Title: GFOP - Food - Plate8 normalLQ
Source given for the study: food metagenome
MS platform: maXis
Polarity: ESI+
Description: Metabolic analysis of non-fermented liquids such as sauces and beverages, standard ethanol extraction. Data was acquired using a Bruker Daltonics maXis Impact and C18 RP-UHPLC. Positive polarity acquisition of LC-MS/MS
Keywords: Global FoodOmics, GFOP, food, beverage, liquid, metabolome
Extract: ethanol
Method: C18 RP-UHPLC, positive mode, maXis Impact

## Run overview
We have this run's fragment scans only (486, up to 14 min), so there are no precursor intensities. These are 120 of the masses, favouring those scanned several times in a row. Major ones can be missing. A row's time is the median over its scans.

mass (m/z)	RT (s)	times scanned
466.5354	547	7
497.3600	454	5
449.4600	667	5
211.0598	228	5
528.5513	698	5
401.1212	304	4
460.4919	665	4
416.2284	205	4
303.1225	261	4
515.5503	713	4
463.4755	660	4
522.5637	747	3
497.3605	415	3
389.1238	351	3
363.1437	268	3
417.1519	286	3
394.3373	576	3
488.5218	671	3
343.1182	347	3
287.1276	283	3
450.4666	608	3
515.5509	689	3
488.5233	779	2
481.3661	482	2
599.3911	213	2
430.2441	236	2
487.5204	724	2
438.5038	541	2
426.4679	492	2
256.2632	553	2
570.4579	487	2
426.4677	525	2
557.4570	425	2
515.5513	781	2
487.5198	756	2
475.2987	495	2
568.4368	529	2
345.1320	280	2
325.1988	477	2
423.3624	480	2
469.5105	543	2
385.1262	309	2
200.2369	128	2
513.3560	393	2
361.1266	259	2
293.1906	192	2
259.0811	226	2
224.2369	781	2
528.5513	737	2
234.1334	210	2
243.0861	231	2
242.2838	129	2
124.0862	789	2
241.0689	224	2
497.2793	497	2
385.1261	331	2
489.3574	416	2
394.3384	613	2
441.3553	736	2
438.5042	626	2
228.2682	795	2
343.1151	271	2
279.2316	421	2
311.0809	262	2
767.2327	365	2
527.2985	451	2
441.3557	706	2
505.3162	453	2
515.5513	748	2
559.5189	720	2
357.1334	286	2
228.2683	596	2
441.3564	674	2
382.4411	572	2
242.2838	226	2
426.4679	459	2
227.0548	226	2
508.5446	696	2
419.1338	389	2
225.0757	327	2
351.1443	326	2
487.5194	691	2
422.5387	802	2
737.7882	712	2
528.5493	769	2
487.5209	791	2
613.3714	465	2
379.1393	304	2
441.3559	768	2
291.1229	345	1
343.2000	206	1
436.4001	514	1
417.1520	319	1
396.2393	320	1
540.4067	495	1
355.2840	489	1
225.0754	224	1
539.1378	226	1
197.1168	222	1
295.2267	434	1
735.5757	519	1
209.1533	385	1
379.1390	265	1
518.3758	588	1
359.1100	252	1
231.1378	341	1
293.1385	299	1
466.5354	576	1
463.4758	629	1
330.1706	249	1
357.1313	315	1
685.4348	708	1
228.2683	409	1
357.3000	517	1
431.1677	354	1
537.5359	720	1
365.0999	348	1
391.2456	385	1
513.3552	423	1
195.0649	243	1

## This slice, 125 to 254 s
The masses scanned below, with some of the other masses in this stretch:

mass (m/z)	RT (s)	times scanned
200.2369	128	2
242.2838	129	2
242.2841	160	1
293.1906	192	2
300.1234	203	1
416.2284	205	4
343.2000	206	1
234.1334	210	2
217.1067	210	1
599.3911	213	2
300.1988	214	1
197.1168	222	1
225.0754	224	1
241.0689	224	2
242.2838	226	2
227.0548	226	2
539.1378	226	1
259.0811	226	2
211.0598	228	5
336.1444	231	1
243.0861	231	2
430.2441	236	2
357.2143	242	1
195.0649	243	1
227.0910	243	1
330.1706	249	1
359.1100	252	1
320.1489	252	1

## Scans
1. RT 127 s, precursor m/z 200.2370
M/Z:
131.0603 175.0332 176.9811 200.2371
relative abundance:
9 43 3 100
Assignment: The ion is C13H30N+.

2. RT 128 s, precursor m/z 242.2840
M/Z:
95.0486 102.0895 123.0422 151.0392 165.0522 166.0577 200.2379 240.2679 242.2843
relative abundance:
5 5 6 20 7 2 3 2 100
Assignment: Ion formula probably C16H36N+.

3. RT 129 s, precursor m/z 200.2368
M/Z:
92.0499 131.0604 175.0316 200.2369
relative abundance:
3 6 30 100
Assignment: Ion formula probably C13H30N+.

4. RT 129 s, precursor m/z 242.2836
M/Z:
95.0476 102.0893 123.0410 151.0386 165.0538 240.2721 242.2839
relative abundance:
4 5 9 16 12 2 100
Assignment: Ion formula probably C16H36N+.

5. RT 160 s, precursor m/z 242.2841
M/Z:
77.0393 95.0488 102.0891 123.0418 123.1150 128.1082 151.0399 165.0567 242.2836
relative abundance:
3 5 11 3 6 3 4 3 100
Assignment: Ion formula probably C16H36N+.

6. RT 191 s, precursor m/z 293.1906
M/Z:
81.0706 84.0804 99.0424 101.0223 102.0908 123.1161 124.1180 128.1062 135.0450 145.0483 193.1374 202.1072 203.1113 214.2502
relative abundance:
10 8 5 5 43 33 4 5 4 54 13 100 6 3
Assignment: By mass alone: 123.1161 C9H15+, 102.0908 C5H12NO+, 84.0804 C5H10N+. No confident formula. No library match.

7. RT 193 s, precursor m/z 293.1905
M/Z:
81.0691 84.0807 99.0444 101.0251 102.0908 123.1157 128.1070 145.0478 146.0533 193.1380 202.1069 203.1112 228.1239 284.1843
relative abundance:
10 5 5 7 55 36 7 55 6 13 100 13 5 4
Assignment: By mass alone: 128.1070 C7H14NO+, 123.1157 C9H15+, 102.0908 C5H12NO+, 84.0807 C5H10N+, 81.0691 C6H9+. No confident formula. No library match.

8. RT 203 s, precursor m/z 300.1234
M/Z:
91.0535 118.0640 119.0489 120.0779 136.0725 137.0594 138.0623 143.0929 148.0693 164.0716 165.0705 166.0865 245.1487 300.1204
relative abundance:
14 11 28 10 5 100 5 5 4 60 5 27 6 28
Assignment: Ion formula probably C17H18NO4+.
Assigned peaks: 91.0535: C7H7+; 118.0640: C8H8N+; 119.0489: C8H7O+; 137.0594: C8H9O2+; 166.0865: C9H12NO2+; 300.1204: precursor

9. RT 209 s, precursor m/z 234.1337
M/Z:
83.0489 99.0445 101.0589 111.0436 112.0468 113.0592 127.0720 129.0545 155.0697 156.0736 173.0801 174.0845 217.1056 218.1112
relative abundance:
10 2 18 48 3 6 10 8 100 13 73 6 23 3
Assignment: The ion is C10H20NO5+.
Assigned peaks: 83.0489: C5H7O+; 101.0589: C5H9O2+; 111.0436: C6H7O2+; 113.0592: C6H9O2+; 129.0545: C6H9O3+; 155.0697: C8H11O3+; 173.0801: C8H13O4+ (loss of C2H7NO); 217.1056: C10H17O5+ (loss of NH3)

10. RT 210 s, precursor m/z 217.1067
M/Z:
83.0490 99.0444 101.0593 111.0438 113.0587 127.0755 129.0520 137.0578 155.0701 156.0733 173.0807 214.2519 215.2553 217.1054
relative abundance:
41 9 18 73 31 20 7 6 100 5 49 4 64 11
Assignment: Tentatively Lactone G (AA-DEG), O=C1CCCCC(=O)OCCOCCO1 (C10H16O5, [M+H]+).
Chance of each structure for C10H16O5 [M+H]+: Lactone G (AA-DEG), O=C1CCCCC(=O)OCCOCCO1 0.59; something else 0.41
Assigned peaks: 83.0490: C5H7O+; 99.0444: C5H7O2+; 101.0593: C5H9O2+; 111.0438: C6H7O2+; 113.0587: C6H9O2+; 127.0755: C7H11O2+ (loss of C3H6O3); 155.0701: C8H11O3+ (loss of C2H6O2); 173.0807: C8H13O4+ (loss of C2H4O); 217.1054: precursor

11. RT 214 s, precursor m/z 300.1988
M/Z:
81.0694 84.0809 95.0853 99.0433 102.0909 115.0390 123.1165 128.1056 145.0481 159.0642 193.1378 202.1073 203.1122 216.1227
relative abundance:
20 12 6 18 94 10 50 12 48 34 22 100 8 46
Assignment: Reads as magnesium adduct ion (MgC12H31NO4Na+).

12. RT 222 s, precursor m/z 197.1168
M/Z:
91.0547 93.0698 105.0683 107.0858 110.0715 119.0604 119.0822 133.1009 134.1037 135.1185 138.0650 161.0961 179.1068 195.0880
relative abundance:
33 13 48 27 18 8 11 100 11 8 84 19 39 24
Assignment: Tentatively Loliolide, CC1(C)CC(O)CC2(C)OC(=O)C=C12 (C11H16O3, [M+H]+).
Chance of each structure for C11H16O3 [M+H]+: Loliolide, CC1(C)CC(O)CC2(C)OC(=O)C=C12 0.64; CC1(C)CC2=CC(=O)OC2C(C)(O)C1 0.06; something else 0.30
Assigned peaks: 91.0547: C7H7+; 93.0698: C7H9+; 107.0858: C8H11+ (loss of C3H6O3); 133.1009: C10H13+ (loss of CH2O2 + H2O); 161.0961: C11H13O+ (loss of 2 H2O); 179.1068: C11H15O2+ (loss of H2O)

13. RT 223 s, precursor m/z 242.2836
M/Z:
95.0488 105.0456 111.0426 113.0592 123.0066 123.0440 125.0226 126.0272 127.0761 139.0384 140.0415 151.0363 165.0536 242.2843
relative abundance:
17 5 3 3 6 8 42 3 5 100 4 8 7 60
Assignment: No confident formula. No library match.

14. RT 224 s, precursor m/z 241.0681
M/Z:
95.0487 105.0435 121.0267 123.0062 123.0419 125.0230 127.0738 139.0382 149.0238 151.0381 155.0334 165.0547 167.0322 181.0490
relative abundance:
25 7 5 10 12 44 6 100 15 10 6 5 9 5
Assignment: By mass alone: 105.0435 C6H5N2+, 95.0487 C6H7O+. Formula candidates: C9H14NaO6+ 0.13. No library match.

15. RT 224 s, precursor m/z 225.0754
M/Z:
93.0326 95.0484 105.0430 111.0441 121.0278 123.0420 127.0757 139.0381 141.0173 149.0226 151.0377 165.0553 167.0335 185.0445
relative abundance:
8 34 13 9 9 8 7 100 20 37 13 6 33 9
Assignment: The ion is C11H13O5+.
Chance of each structure for C11H14O6 [M+H-H2O]+: Elenolic acid, COC(=O)C1=COC(C)C(C=O)C1CC(=O)O 0.25; COC(=O)C1=COC(O)C2C(C)OC(=O)CC12 0.03; something else 0.72
Assigned peaks: 93.0326: C6H5O+; 95.0484: C6H7O+; 111.0441: C6H7O2+; 121.0278: C7H5O2+; 127.0757: C7H11O2+ (loss of C4H2O3); 139.0381: C7H7O3+ (loss of C4H6O2); 141.0173: C6H5O4+ (loss of C5H8O); 149.0226: C8H5O3+ (loss of C3H8O2); 151.0377: C8H7O3+ (loss of C3H6O2); 167.0335: C8H7O4+ (loss of C3H6O); 185.0445: C8H9O5+ (loss of C3H4)

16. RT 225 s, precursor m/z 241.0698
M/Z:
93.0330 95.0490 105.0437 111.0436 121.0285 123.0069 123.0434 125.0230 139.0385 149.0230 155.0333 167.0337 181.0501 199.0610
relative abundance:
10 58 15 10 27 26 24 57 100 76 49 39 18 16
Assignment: By mass alone: 139.0385 C7H7O3+, 125.0230 C6H5O3+, 123.0434 C7H7O2+, 111.0436 C6H7O2+, 105.0437 C6H5N2+, 95.0490 C6H7O+, 93.0330 C6H5O+. Formula candidates: C11H13O6+ 0.30. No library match. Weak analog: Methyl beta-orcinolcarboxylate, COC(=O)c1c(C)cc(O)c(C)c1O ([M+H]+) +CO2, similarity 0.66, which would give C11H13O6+.

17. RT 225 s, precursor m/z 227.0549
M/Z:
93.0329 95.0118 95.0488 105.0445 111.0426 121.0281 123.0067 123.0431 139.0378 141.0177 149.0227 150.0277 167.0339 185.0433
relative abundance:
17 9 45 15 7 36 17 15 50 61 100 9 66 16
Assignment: Ion C10H11O6+, likely [M+H]+ of C10H10O6; structure open.
Chance of each structure for C10H10O6 [M+H]+: CC(=O)OC12CCC(O1)C1C(=O)OC(=O)C12 0.15; COC(=O)C12C(=O)OC(=O)C1C1CCC2O1 0.09; something else 0.76
Assigned peaks: 93.0329: C6H5O+; 95.0118: C5H3O2+; 95.0488: C6H7O+; 111.0426: C6H7O2+; 121.0281: C7H5O2+; 123.0431: C7H7O2+; 139.0378: C7H7O3+ (loss of C3H4O3); 141.0177: C6H5O4+ (loss of C4H6O2); 149.0227: C8H5O3+ (loss of C2H6O3); 167.0339: C8H7O4+ (loss of C2H4O2); 185.0433: C8H9O5+ (loss of C2H2O)

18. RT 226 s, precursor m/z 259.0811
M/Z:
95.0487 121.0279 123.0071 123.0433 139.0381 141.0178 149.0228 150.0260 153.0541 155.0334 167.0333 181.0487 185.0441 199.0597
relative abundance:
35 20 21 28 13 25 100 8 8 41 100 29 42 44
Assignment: The ion is C11H15O7+.
Assigned peaks: 95.0487: C6H7O+; 121.0279: C7H5O2+; 123.0433: C7H7O2+; 139.0381: C7H7O3+; 141.0178: C6H5O4+; 149.0228: C8H5O3+; 153.0541: C8H9O3+; 155.0334: C7H7O4+; 167.0333: C8H7O4+ (loss of C3H8O3); 181.0487: C9H9O4+ (loss of C2H6O3); 185.0441: C8H9O5+ (loss of C3H6O2); 199.0597: C9H11O5+ (loss of C2H4O2)

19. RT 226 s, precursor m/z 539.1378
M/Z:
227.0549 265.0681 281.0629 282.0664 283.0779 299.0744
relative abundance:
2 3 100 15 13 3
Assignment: Formula candidates: C22H28NaO14+ 0.63. If right, neutral C22H28O14, [M+Na]+. Under C22H28NaO14+: fragments: 283.0779 C11H16NaO7+, 281.0629 C11H14NaO7+. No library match.

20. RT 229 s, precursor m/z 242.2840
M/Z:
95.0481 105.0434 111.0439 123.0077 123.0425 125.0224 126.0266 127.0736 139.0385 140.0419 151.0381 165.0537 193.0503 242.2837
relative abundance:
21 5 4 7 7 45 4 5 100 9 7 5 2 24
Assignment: Ion formula probably C16H36N+. The call may need more than this one scan. Some main peaks are unassigned, so the spectrum may be mixed.

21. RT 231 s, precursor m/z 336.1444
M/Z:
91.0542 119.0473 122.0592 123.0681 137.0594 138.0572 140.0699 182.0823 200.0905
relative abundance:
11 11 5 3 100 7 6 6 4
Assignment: Ion formula probably C17H22NO6+.
Assigned peaks: 91.0542: C7H7+; 122.0592: C7H8NO+; 137.0594: C8H9O2+; 140.0699: C7H10NO2+; 200.0905: C9H14NO4+

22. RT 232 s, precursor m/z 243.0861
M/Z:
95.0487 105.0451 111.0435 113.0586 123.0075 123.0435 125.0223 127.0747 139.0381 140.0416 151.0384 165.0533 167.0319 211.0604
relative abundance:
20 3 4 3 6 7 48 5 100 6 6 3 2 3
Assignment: Ion C11H15O6+, likely [M+H]+ of C11H14O6; structure open.
Chance of each structure for C11H14O6 [M+H]+: Elenolic acid, COC(=O)C1=COC(C)C(C=O)C1CC(=O)O 0.18; COC(=O)C1=COC(O)C2C(C)OC(=O)CC12 0.10; something else 0.72
Assigned peaks: 95.0487: C6H7O+; 123.0435: C7H7O2+; 125.0223: C6H5O3+; 127.0747: C7H11O2+; 139.0381: C7H7O3+; 151.0384: C8H7O3+ (loss of C3H8O3)

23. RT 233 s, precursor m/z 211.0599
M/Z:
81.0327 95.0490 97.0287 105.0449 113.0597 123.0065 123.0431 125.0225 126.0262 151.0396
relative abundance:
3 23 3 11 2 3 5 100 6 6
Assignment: The ion is C10H11O5+.
Assigned peaks: 95.0490: C6H7O+; 123.0431: C7H7O2+ (loss of C3H4O3); 125.0225: C6H5O3+ (loss of C4H6O2)

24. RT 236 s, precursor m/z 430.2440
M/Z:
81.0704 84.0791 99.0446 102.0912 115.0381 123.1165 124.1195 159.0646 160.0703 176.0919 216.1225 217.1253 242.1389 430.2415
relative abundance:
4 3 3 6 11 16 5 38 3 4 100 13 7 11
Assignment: Likely COC(=O)CCC(=O)OCCN1C(C)(C)CC(OC(=O)CCC(=O)OC)CC1(C)C (C21H35NO8, [M+H]+). Likely class: Carboxylic acids and derivatives.
Chance of each structure for C21H35NO8 [M+H]+: COC(=O)CCC(=O)OCCN1C(C)(C)CC(OC(=O)CCC(=O)OC)CC1(C)C 0.78; something else 0.22
Assigned peaks: 102.0912: C5H12NO+; 115.0381: C5H7O3+ from *C(=O)CCC(=O)OC; 123.1165: C9H15+; 159.0646: C7H11O4+ from *CCOC(=O)CCC(=O)OC; 176.0919: C7H14NO4+; 216.1225: C10H18NO4+; 430.2415: precursor

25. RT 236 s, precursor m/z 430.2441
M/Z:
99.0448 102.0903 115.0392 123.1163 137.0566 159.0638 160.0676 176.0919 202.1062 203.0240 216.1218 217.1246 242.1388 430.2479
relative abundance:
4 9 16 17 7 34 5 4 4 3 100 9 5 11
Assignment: Likely COC(=O)CCC(=O)OCCN1C(C)(C)CC(OC(=O)CCC(=O)OC)CC1(C)C (C21H35NO8, [M+H]+). Likely class: Carboxylic acids and derivatives.
Chance of each structure for C21H35NO8 [M+H]+: COC(=O)CCC(=O)OCCN1C(C)(C)CC(OC(=O)CCC(=O)OC)CC1(C)C 0.78; something else 0.22
Assigned peaks: 102.0903: C5H12NO+; 115.0392: C5H7O3+ from *C(=O)CCC(=O)OC; 123.1163: C9H15+; 159.0638: C7H11O4+ from *CCOC(=O)CCC(=O)OC; 216.1218: C10H18NO4+; 242.1388: C12H20NO4+

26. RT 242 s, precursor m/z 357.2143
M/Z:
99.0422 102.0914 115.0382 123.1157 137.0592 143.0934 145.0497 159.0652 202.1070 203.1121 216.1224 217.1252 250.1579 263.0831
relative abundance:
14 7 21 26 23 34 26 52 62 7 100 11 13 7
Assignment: Reads as magnesium adduct ion (MgC17H34N2O2Cl+).

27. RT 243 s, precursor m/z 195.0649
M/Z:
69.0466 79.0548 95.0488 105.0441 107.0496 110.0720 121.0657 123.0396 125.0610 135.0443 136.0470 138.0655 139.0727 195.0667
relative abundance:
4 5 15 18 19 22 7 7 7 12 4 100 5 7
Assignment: The ion is C10H11O4+. Possibly formed in the source. Some main peaks are unassigned, so the spectrum may be mixed.

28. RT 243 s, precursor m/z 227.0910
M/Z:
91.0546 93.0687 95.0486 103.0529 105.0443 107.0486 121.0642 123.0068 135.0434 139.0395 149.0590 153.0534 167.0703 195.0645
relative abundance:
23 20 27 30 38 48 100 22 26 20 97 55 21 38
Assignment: Ion C11H15O5+, likely [M+H]+ of C11H14O5; structure open.
Assigned peaks: 91.0546: C7H7+; 93.0687: C7H9+; 95.0486: C6H7O+; 103.0529: C8H7+; 107.0486: C7H7O+; 121.0642: C8H9O+; 135.0434: C8H7O2+ (loss of C3H8O3); 149.0590: C9H9O2+ (loss of C2H6O3); 153.0534: C8H9O3+ (loss of C3H6O2); 167.0703: C9H11O3+ (loss of C2H4O2); 195.0645: C10H11O4+ (loss of CH4O)

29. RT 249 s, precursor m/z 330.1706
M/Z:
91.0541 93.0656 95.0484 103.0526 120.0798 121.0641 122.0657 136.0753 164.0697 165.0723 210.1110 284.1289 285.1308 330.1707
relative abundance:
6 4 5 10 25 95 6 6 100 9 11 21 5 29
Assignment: Ion formula probably C19H24NO4+.
Assigned peaks: 91.0541: C7H7+; 95.0484: C6H7O+; 120.0798: C8H10N+; 121.0641: C8H9O+; 136.0753: C8H10NO+; 164.0697: C9H10NO2+; 210.1110: C11H16NO3+; 330.1707: precursor

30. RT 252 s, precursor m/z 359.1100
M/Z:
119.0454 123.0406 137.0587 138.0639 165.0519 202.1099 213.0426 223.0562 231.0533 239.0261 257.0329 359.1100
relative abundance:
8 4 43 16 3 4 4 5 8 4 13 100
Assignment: No confident formula. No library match.

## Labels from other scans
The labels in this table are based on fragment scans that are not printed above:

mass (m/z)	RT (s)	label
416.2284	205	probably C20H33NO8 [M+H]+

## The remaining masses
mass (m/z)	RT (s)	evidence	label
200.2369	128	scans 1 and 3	probably C13H30N+
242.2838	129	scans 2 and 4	tentatively C16H36N+
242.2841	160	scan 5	tentatively C16H36N+
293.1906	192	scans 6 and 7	unlabelled
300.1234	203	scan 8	tentatively C17H18NO4+
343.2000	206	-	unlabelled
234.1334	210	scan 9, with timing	probably [M+NH4]+ of the molecule that gives 217.1067 (tentatively Lactone G (AA-DEG)), usually a lab contaminant
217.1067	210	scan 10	tentatively Lactone G (AA-DEG), C10H16O5 [M+H]+, usually a lab contaminant
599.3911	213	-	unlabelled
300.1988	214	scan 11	probably a magnesium adduct ion
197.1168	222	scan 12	tentatively Loliolide, C11H16O3 [M+H]+
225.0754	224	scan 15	C11H13O5+
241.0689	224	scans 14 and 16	unlabelled
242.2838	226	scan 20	tentatively C16H36N+ (the spectrum may be mixed)
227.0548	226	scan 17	probably C10H10O6 [M+H]+
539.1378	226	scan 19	unlabelled
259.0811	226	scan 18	C11H15O7+
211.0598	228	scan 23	C10H11O5+
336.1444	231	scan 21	tentatively C17H22NO6+
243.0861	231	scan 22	probably C11H14O6 [M+H]+
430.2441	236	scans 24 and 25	likely COC(=O)CCC(=O)OCCN1C(C)(C)CC(OC(=O)CCC(=O)OC)CC1(C)C, C21H35NO8 [M+H]+, usually a lab contaminant
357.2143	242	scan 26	probably a magnesium adduct ion
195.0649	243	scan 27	probably C10H11O4+ (the spectrum may be mixed)
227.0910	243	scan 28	probably C11H14O5 [M+H]+
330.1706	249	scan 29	tentatively C19H24NO4+
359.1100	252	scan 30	unlabelled
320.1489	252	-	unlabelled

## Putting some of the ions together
- At 210 s, 2 masses probably come from one molecule, tentatively Lactone G (AA-DEG) (C10H16O5), usually a lab contaminant: 217.1067 [M+H]+ and 234.1334 [M+NH4]+.